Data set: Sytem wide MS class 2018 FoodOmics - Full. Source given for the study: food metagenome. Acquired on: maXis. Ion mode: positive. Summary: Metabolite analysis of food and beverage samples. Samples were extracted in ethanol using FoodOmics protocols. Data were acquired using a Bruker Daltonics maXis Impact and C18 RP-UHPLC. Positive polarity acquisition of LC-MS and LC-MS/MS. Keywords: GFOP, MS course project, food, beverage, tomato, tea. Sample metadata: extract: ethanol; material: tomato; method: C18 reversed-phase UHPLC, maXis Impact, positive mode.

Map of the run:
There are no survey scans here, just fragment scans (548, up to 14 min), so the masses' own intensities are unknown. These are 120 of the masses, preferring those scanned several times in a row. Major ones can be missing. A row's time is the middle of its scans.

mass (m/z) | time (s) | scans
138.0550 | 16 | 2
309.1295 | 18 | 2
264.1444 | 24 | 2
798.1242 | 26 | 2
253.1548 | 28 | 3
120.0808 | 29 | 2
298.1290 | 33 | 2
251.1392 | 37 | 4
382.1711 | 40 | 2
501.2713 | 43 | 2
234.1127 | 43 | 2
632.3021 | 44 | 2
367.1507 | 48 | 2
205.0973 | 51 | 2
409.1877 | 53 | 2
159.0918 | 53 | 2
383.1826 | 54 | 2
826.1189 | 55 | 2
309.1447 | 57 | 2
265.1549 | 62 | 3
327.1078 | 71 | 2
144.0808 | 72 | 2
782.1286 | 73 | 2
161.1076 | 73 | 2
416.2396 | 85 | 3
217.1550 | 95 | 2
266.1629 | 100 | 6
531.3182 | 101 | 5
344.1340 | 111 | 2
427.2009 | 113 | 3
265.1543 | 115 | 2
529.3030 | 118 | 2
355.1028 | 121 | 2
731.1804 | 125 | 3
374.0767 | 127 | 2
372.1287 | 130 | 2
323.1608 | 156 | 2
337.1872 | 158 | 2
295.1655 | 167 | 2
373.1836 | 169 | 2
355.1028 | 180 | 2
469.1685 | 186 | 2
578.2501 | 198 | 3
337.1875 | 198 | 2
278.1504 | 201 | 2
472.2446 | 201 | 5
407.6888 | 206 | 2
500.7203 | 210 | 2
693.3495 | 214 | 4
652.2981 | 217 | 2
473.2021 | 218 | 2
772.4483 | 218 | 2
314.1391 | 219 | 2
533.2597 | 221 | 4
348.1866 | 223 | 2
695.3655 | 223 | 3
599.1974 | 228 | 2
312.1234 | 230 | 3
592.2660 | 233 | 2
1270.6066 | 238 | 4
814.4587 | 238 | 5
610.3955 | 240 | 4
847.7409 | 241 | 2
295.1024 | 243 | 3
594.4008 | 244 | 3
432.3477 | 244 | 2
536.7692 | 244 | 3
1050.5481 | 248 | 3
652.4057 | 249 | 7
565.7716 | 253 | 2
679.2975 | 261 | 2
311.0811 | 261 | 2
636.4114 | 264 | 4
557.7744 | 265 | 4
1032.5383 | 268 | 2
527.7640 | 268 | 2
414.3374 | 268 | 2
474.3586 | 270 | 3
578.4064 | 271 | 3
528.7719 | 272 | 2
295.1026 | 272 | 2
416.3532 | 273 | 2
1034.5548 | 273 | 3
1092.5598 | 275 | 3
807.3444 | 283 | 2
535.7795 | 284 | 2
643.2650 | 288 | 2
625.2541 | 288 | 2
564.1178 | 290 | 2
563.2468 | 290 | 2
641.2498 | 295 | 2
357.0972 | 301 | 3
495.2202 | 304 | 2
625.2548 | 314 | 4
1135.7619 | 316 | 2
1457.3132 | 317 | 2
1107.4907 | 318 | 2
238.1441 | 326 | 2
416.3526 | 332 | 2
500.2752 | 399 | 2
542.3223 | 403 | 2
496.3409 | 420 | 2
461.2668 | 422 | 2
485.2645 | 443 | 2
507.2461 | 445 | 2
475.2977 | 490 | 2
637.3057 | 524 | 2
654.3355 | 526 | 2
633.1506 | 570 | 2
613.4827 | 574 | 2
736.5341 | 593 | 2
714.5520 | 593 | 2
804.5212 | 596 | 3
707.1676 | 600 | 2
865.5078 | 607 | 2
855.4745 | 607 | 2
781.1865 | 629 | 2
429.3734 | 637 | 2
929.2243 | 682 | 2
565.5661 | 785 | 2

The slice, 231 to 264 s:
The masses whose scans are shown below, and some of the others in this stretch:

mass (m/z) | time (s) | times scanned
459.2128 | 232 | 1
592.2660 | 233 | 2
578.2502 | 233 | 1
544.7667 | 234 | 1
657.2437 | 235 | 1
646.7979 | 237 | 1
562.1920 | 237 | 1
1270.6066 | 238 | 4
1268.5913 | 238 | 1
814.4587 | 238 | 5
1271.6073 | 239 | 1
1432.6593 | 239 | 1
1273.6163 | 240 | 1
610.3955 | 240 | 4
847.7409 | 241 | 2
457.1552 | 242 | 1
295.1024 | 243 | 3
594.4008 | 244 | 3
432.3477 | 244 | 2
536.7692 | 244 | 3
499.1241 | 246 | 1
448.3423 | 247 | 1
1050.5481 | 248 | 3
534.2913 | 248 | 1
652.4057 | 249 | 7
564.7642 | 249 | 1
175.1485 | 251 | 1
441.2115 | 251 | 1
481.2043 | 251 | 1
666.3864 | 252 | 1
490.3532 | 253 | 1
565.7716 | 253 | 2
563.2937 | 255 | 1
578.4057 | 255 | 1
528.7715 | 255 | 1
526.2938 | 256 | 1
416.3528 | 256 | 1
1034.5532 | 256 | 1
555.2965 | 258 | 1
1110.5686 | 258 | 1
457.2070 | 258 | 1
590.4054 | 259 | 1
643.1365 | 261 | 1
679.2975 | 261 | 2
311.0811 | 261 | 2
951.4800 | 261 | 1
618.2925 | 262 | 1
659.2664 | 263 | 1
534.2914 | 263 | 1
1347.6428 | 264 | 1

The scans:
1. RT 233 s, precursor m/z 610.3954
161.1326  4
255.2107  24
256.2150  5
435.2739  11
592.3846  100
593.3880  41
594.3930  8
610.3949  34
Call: Ion C33H56NO9+, likely [M+H]+ of C33H55NO9; structure open.
Ranked candidates for C33H55NO9 [M+H]+:
CC1C2C(CC3C4CCC5CC(OC6OC(CO)C(O)C(O)C6O)CCC5(C)C4CCC32C)OC12NCC(CO)CC2O (in silico): 0.18
other: 0.82
Peak assignments:
161.1326 C12H17+
255.2107 C19H27+
435.2739 C25H39O6+
592.3846 C33H54NO8+ (loss of H2O)
610.3949 precursor

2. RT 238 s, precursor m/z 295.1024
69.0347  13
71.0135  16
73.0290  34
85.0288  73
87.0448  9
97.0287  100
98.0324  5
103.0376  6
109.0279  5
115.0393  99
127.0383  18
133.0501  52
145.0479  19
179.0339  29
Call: Ion formula C11H19O9+; adduct and structure open.
Peak assignments:
71.0135 C3H3O2+
73.0290 C3H5O2+
85.0288 C4H5O2+
87.0448 C4H7O2+
97.0287 C5H5O2+
109.0279 C6H5O2+
115.0393 C5H7O3+
127.0383 C6H7O3+
133.0501 C5H9O4+
179.0339 C9H7O4+

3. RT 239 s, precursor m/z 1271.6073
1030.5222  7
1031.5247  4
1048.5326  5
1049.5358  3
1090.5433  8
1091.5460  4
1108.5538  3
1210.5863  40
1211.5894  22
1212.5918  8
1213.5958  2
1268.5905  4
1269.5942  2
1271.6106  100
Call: Ion C58H96NO29+, likely [M+H]+ of C58H95NO29; structure open. Class: Steroids and steroid derivatives. The selected precursor is its M+1 isotope peak.

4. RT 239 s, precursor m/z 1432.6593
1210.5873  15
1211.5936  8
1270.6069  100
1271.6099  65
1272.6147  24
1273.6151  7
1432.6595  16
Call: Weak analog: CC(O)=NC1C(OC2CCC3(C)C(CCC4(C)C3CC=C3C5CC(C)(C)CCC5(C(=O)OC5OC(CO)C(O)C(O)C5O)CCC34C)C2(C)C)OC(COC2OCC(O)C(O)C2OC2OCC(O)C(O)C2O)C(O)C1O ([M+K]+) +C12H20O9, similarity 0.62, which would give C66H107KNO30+. Neutral losses: C6H10O5 to 1270.6069.

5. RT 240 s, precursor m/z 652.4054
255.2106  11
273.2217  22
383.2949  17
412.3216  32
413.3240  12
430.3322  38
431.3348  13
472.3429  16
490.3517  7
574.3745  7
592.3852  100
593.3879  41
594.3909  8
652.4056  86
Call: Ion C35H58NO10+, likely [M+H]+ of C35H57NO10; structure open.
Ranked candidates for C35H57NO10 [M+H]+:
CC(=O)OC1CC(CO)CNC12OC1CC3C4CCC5CC(OC6OC(CO)C(O)C(O)C6O)CCC5(C)C4CCC3(C)C1C2C (in silico): 0.15
other: 0.85
Peak assignments:
255.2106 C19H27+
273.2217 C19H29O+
383.2949 C26H39O2+
412.3216 C27H42NO2+
430.3322 C27H44NO3+
472.3429 C29H46NO4+
490.3517 C29H48NO5+
574.3745 C33H52NO7+ (loss of C2H6O3)
592.3852 C33H54NO8+ (loss of C2H4O2)
652.4056 precursor

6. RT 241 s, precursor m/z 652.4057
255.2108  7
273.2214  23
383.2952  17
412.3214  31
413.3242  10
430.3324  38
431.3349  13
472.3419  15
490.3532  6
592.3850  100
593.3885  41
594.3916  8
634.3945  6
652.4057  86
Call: Ion C35H58NO10+, likely [M+H]+ of C35H57NO10; structure open. Class: Steroids and steroid derivatives.
Ranked candidates for C35H57NO10 [M+H]+:
CC(=O)OC1CC(CO)CNC12OC1CC3C4CCC5CC(OC6OC(CO)C(O)C(O)C6O)CCC5(C)C4CCC3(C)C1C2C (in silico): 0.15
other: 0.85
Peak assignments:
255.2108 C19H27+
273.2214 C19H29O+
383.2952 C26H39O2+
412.3214 C27H42NO2+
430.3324 C27H44NO3+
472.3419 C29H46NO4+
490.3532 C29H48NO5+
592.3850 C33H54NO8+ (loss of C2H4O2)
634.3945 C35H56NO9+ (loss of H2O)
652.4057 precursor

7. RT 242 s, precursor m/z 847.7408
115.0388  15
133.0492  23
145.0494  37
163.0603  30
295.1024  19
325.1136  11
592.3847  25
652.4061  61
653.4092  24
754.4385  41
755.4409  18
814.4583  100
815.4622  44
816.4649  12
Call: Low-mass fragments fit 163.0603 C6H11O5+, 115.0388 C5H7O3+. Possible markers: 163.0603 (hexose oxonium).

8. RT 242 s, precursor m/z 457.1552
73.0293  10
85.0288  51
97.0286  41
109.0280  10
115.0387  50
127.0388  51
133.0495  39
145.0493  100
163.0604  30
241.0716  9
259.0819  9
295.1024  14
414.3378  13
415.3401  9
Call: Ion formula C17H29O14+; adduct and structure open.
Peak assignments:
73.0293 C3H5O2+
85.0288 C4H5O2+
97.0286 C5H5O2+
109.0280 C6H5O2+
115.0387 C5H7O3+
127.0388 C6H7O3+
133.0495 C5H9O4+
145.0493 C6H9O4+
163.0604 C6H11O5+
241.0716 C11H13O6+
259.0819 C11H15O7+
295.1024 C11H19O9+

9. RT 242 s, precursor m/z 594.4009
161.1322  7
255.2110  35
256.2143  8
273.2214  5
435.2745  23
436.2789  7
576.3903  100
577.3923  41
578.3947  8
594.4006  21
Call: Ion C33H56NO8+, likely [M+H]+ of C33H55NO8; structure open.
Ranked candidates for C33H55NO8 [M+H]+:
CC1CNC2(OC3CC4C5CCC6CC(OC7OC(CO)C(O)C(O)C7O)CCC6(C)C5CCC4(C)C3C2C)C(O)C1 (in silico): 0.18
other: 0.82
Peak assignments:
161.1322 C12H17+
255.2110 C19H27+
273.2214 C19H29O+
435.2745 C25H39O6+
576.3903 C33H54NO7+ (loss of H2O)
594.4006 precursor

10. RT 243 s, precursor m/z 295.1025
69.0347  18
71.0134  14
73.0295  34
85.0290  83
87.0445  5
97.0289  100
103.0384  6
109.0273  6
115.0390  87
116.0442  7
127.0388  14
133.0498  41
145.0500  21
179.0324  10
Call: Ion formula C11H19O9+; adduct and structure open.
Peak assignments:
71.0134 C3H3O2+
85.0290 C4H5O2+
87.0445 C4H7O2+
97.0289 C5H5O2+
103.0384 C4H7O3+
115.0390 C5H7O3+
127.0388 C6H7O3+
133.0498 C5H9O4+
145.0500 C6H9O4+

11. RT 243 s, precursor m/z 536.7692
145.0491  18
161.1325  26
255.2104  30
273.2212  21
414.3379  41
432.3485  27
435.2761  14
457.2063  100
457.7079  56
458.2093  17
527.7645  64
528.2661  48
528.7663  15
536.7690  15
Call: Low-mass fragments fit 161.1325 C12H17+.

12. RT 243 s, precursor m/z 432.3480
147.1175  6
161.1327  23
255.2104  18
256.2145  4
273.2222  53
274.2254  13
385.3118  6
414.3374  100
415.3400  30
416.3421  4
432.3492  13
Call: Ion C27H46NO3+, likely [M+H]+ of C27H45NO3; structure open.
Ranked candidates for C27H45NO3 [M+H]+:
CC1CNC2(OC3CC4C5CCC6CC(O)CCC6(C)C5CCC4(C)C3C2C)C(O)C1: 0.09
CC1CNC2C(C)C3C(CC4C5CCC6CC(O)CCC6(C)C5CCC43C)OC2(O)C1: 0.04
CC1CNC2(CC1O)OC1CC3C4CCC5CC(O)CCC5(C)C4CCC3(C)C1C2C: 0.04
other: 0.83
Peak assignments:
147.1175 C11H15+
161.1327 C12H17+
255.2104 C19H27+
273.2222 C19H29O+
385.3118 C26H41O2+ (loss of CH5NO)
414.3374 C27H44NO2+ (loss of H2O)
432.3492 precursor

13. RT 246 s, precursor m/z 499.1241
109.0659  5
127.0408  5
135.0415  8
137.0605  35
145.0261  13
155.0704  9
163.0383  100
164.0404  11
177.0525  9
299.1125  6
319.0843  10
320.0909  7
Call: Tentatively Isochlorogenic acid A, O=C(C=Cc1ccc(O)c(O)c1)OC1CC(O)(C(=O)O)CC(OC(=O)C=Cc2ccc(O)c(O)c2)C1O or a related isomer (C25H24O12, [M+H-H2O]+). Another ion of the same compound would help confirm this.
Peak assignments:
137.0605 C8H9O2+
155.0704 C8H11O3+
163.0383 C9H7O3+

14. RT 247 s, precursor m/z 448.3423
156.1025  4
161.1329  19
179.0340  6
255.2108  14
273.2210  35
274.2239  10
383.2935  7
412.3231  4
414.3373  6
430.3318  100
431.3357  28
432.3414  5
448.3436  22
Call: Ion formula C27H46NO4+; adduct and structure open. Class: Steroids and steroid derivatives.
Peak assignments:
156.1025 C8H14NO2+
161.1329 C12H17+
179.0340 C9H7O4+
255.2108 C19H27+
273.2210 C19H29O+
383.2935 C26H39O2+
430.3318 C27H44NO3+ (loss of H2O)
448.3436 precursor

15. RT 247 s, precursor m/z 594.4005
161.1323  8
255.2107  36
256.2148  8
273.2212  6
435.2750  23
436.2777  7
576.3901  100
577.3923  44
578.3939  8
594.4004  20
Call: Ion C33H56NO8+, likely [M+H]+ of C33H55NO8; structure open.
Ranked candidates for C33H55NO8 [M+H]+:
CC1CNC2(OC3CC4C5CCC6CC(OC7OC(CO)C(O)C(O)C7O)CCC6(C)C5CCC4(C)C3C2C)C(O)C1 (in silico): 0.18
other: 0.82
Peak assignments:
161.1323 C12H17+
255.2107 C19H27+
273.2212 C19H29O+
435.2750 C25H39O6+
576.3901 C33H54NO7+ (loss of H2O)
594.4004 precursor

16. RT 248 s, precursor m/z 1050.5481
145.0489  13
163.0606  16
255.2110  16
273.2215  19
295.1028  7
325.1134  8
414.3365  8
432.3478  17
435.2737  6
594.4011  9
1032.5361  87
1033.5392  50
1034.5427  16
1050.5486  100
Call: Ion C50H84NO22+, likely [M+H]+ of C50H83NO22; structure open.
Ranked candidates for C50H83NO22 [M+H]+:
Lycoperoside H, CC1CNC2C(C)C3C(CC4C5CCC6CC(OC7OC(CO)C(OC8OC(CO)C(O)C(OC9OCC(O)C(O)C9O)C8OC8OC(CO)C(O)C(O)C8O)C(O)C7O)CCC6(C)C5CCC43C)OC2(O)C1: 0.18
CC1CNC2(OC3CC4C5CCC6CC(OC7OC(CO)C(OC8OC(CO)C(O)C(OC9OCC(O)C(O)C9O)C8OC8OC(CO)C(O)C(O)C8O)C(O)C7O)CCC6(C)C5CCC4(C)C3C2C)C(O)C1 (in silico): 0.15
other: 0.67
Peak assignments:
145.0489 C6H9O4+
163.0606 C6H11O5+
255.2110 C19H27+
273.2215 C19H29O+
295.1028 C11H19O9+
325.1134 C12H21O10+
414.3365 C27H44NO2+
432.3478 C27H46NO3+
435.2737 C25H39O6+
594.4011 C33H56NO8+
1032.5361 C50H82NO21+ (loss of H2O)
1050.5486 precursor

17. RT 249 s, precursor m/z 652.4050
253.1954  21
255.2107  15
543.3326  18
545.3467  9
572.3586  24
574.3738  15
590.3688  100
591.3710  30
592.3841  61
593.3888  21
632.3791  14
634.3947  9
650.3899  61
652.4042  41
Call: Ion C35H58NO10+, likely [M+H]+ of C35H57NO10; structure open. This scan alone may not settle the call.
Ranked candidates for C35H57NO10 [M+H]+:
CC(=O)OC1CC(CO)CNC12OC1CC3C4CCC5CC(OC6OC(CO)C(O)C(O)C6O)CCC5(C)C4CCC3(C)C1C2C (in silico): 0.15
other: 0.85
Peak assignments:
253.1954 C19H25+
255.2107 C19H27+
543.3326 C32H47O7+
545.3467 C32H49O7+
572.3586 C33H50NO7+
574.3738 C33H52NO7+ (loss of C2H6O3)
590.3688 C33H52NO8+ (loss of C2H6O2)
592.3841 C33H54NO8+ (loss of C2H4O2)
634.3947 C35H56NO9+ (loss of H2O)
652.4042 precursor

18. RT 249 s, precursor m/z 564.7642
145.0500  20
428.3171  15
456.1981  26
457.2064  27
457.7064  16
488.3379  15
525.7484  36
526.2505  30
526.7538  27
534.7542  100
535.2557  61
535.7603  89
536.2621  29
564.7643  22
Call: Neutral losses: CH2O to 534.7542.

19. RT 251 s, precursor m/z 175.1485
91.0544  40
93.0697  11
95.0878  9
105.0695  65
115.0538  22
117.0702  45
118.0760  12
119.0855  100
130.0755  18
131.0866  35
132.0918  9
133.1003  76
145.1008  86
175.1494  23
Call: Tentative composition C13H19+. The call may need more than this one scan.
Peak assignments:
91.0544 C7H7+ (loss of C6H12)
93.0697 C7H9+ (loss of C6H10)
105.0695 C8H9+ (loss of C5H10)
117.0702 C9H9+ (loss of C4H10)
119.0855 C9H11+ (loss of C4H8)
133.1003 C10H13+ (loss of C3H6)
145.1008 C11H13+ (loss of C2H6)
175.1494 precursor

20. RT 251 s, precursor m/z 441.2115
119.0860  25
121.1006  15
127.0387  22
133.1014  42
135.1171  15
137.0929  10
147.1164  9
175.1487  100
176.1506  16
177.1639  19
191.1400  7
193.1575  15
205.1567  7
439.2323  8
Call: Ion formula C22H33O9+; adduct and structure open.
Peak assignments:
119.0860 C9H11+
121.1006 C9H13+
127.0387 C6H7O3+
133.1014 C10H13+
135.1171 C10H15+
147.1164 C11H15+
175.1487 C13H19+
177.1639 C13H21+

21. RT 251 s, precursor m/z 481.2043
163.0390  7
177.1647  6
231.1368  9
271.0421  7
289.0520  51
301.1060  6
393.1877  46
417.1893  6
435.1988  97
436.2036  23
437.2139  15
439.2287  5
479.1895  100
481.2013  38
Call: Neutral losses: CO2 to 437.2139, CH2O2 to 435.1988.

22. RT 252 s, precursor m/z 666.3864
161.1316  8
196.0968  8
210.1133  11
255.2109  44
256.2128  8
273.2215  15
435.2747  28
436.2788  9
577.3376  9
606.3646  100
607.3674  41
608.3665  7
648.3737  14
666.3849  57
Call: Tentative composition C35H56NO11+.
Ranked candidates for C35H55NO11 [M+H]+:
CC(=O)OC1CC(C(=O)O)CNC12OC1CC3C4CCC5CC(OC6OC(CO)C(O)C(O)C6O)CCC5(C)C4CCC3(C)C1C2C (in silico): 0.11
other: 0.89
Peak assignments:
161.1316 C12H17+
196.0968 C10H14NO3+
210.1133 C11H16NO3+
255.2109 C19H27+
273.2215 C19H29O+
435.2747 C25H39O6+
577.3376 C32H49O9+ (loss of C3H7NO2)
606.3646 C33H52NO9+ (loss of C2H4O2)
648.3737 C35H54NO10+ (loss of H2O)
666.3849 precursor

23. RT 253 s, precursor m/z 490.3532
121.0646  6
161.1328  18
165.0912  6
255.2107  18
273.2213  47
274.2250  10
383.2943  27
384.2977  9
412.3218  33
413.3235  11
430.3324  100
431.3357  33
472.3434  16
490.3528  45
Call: Ion formula C29H48NO5+; adduct and structure open.
Peak assignments:
121.0646 C8H9O+
161.1328 C12H17+
165.0912 C10H13O2+
255.2107 C19H27+
273.2213 C19H29O+
383.2943 C26H39O2+
412.3218 C27H42NO2+ (loss of C2H6O3)
430.3324 C27H44NO3+ (loss of C2H4O2)
472.3434 C29H46NO4+ (loss of H2O)
490.3528 precursor

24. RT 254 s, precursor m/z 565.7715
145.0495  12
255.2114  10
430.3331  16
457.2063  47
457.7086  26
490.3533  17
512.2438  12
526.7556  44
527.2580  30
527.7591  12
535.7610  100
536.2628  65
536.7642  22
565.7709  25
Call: Neutral losses: CH2O to 535.7610. Low-mass fragments fit 145.0495 C6H9O4+.

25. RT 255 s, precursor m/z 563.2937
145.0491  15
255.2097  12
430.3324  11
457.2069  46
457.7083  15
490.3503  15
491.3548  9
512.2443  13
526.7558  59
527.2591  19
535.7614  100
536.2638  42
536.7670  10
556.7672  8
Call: Unknown.

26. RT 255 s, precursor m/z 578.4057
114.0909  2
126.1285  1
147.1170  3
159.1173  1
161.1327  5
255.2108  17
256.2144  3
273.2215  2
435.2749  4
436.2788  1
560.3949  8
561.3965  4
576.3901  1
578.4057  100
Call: Likely CC1CCC2(NC1)OC1CC3C4CCC5CC(OC6OC(CO)C(O)C(O)C6O)CCC5(C)C4CCC3(C)C1C2C or a close isomer (C33H55NO7, [M+H]+). Class: Steroids and steroid derivatives.
Peak assignments:
114.0909 C6H12NO+
126.1285 C8H16N+
147.1170 C11H15+
159.1173 C12H15+
161.1327 C12H17+
255.2108 C19H27+
273.2215 C19H29O+
435.2749 C25H39O6+
560.3949 C33H54NO6+ (loss of H2O)
578.4057 precursor

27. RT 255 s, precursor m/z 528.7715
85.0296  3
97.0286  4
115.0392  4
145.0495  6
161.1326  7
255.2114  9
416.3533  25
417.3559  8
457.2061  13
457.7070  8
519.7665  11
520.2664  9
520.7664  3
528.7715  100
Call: Low-mass fragments fit 161.1326 C12H17+, 115.0392 C5H7O3+, 97.0286 C5H5O2+.

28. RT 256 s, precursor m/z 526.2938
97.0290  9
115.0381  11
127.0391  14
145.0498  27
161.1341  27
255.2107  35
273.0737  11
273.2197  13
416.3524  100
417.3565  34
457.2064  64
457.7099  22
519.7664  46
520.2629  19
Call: Low-mass fragments fit 145.0498 C6H9O4+, 127.0391 C6H7O3+, 97.0290 C5H5O2+.

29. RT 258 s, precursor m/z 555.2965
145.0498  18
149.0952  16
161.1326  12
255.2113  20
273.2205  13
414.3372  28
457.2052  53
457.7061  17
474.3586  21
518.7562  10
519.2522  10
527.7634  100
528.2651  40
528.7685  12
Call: Low-mass fragments fit 161.1326 C12H17+, 145.0498 C6H9O4+.

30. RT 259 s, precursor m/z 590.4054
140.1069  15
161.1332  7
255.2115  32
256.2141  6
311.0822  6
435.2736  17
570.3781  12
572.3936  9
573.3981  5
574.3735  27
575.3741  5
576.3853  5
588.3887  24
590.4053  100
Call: Ion C34H56NO7+, likely [M+H]+ of C34H55NO7; structure open.
Peak assignments:
140.1069 C8H14NO+
161.1332 C12H17+
255.2115 C19H27+
435.2736 C25H39O6+
572.3936 C34H54NO6+ (loss of H2O)
574.3735 C33H52NO7+ (loss of CH4)
590.4053 precursor

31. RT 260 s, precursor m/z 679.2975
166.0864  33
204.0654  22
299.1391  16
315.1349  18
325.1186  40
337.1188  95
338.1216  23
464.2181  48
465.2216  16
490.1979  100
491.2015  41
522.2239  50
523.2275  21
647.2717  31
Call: Tentatively Hv-NCC-1, COC(=O)C1C(=O)c2c([nH]c(Cc3[nH]c(C=O)c(C)c3CCO)c2C)C1c1[nH]c(CC2NC(=O)C(C(O)CO)=C2C)c(C)c1CCC(=O)O (C35H42N4O10, [M+H]+).
Ranked candidates for C35H42N4O10 [M+H]+:
Hv-NCC-1, COC(=O)C1C(=O)c2c([nH]c(Cc3[nH]c(C=O)c(C)c3CCO)c2C)C1c1[nH]c(CC2NC(=O)C(C(O)CO)=C2C)c(C)c1CCC(=O)O: 0.69
other: 0.31
Peak assignments:
166.0864 C9H12NO2+
204.0654 C11H10NO3+
299.1391 C17H19N2O3+
315.1349 C17H19N2O4+
325.1186 C18H17N2O4+
337.1188 C19H17N2O4+
464.2181 C26H30N3O5+
490.1979 C27H28N3O6+
522.2239 C28H32N3O7+
647.2717 C34H39N4O9+ (loss of CH4O)

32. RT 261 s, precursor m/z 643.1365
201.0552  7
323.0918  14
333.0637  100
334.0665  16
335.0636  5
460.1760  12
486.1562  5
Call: Tentative composition C24H28N8NaO8S2+.
Peak assignments:
460.1760 C20H26N7O4S+
486.1562 C21H24N7O5S+

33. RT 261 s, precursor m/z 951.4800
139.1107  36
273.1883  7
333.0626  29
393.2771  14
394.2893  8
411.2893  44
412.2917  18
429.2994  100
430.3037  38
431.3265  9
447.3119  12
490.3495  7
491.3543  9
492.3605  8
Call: Ion C45H75O21+, likely [M+H]+ of C45H74O21; structure open.
Peak assignments:
411.2893 C27H39O3+
429.2994 C27H41O4+
447.3119 C27H43O5+

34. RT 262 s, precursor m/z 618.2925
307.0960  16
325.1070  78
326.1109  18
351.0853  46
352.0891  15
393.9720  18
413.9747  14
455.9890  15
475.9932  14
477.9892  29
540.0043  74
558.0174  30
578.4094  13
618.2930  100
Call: Unassigned.

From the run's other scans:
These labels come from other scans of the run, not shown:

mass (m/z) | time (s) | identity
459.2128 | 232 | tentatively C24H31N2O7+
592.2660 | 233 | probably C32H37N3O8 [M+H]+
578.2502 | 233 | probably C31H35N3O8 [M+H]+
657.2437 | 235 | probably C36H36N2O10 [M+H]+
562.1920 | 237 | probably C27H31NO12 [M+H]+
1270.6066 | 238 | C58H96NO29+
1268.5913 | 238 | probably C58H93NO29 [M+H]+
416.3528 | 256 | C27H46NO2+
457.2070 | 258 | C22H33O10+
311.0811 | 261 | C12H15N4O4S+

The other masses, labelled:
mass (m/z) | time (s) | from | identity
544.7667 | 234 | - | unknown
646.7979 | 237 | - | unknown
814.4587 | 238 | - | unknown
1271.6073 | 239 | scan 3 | perhaps an isotope peak of C58H96NO29+
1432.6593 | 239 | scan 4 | unknown
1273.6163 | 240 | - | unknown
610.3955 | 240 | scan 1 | probably C33H55NO9 [M+H]+
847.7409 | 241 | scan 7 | unknown
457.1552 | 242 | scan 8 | C17H29O14+
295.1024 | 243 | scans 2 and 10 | C11H19O9+
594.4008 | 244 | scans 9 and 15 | probably C33H55NO8 [M+H]+
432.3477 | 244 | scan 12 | probably C27H45NO3 [M+H]+
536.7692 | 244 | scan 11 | unknown
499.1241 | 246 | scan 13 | tentatively Isochlorogenic acid A or an isomer, C25H24O12 [M+H-H2O]+
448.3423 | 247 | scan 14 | C27H46NO4+
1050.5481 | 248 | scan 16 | probably C50H83NO22 [M+H]+
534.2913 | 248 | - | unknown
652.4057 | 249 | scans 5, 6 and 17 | probably C35H57NO10 [M+H]+
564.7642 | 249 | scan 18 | unknown
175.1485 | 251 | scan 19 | tentatively C13H19+
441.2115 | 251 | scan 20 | C22H33O9+
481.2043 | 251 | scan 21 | unknown
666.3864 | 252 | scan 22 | tentatively C35H56NO11+
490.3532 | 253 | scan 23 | C29H48NO5+
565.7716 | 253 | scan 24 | unknown
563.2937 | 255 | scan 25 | unknown
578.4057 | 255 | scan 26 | likely CC1CCC2(NC1)OC1CC3C4CCC5CC(OC6OC(CO)C(O)C(O)C6O)CCC5(C)C4CCC3(C)C1C2C or an isomer, C33H55NO7 [M+H]+
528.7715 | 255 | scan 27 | unknown
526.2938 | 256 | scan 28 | unknown
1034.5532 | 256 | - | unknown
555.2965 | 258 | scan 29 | unknown
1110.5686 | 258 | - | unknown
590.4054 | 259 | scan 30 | probably C34H55NO7 [M+H]+
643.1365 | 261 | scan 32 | tentatively C24H28N8NaO8S2+
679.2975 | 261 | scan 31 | tentatively Hv-NCC-1, C35H42N4O10 [M+H]+
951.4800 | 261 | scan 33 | probably C45H74O21 [M+H]+
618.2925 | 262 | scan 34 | unknown
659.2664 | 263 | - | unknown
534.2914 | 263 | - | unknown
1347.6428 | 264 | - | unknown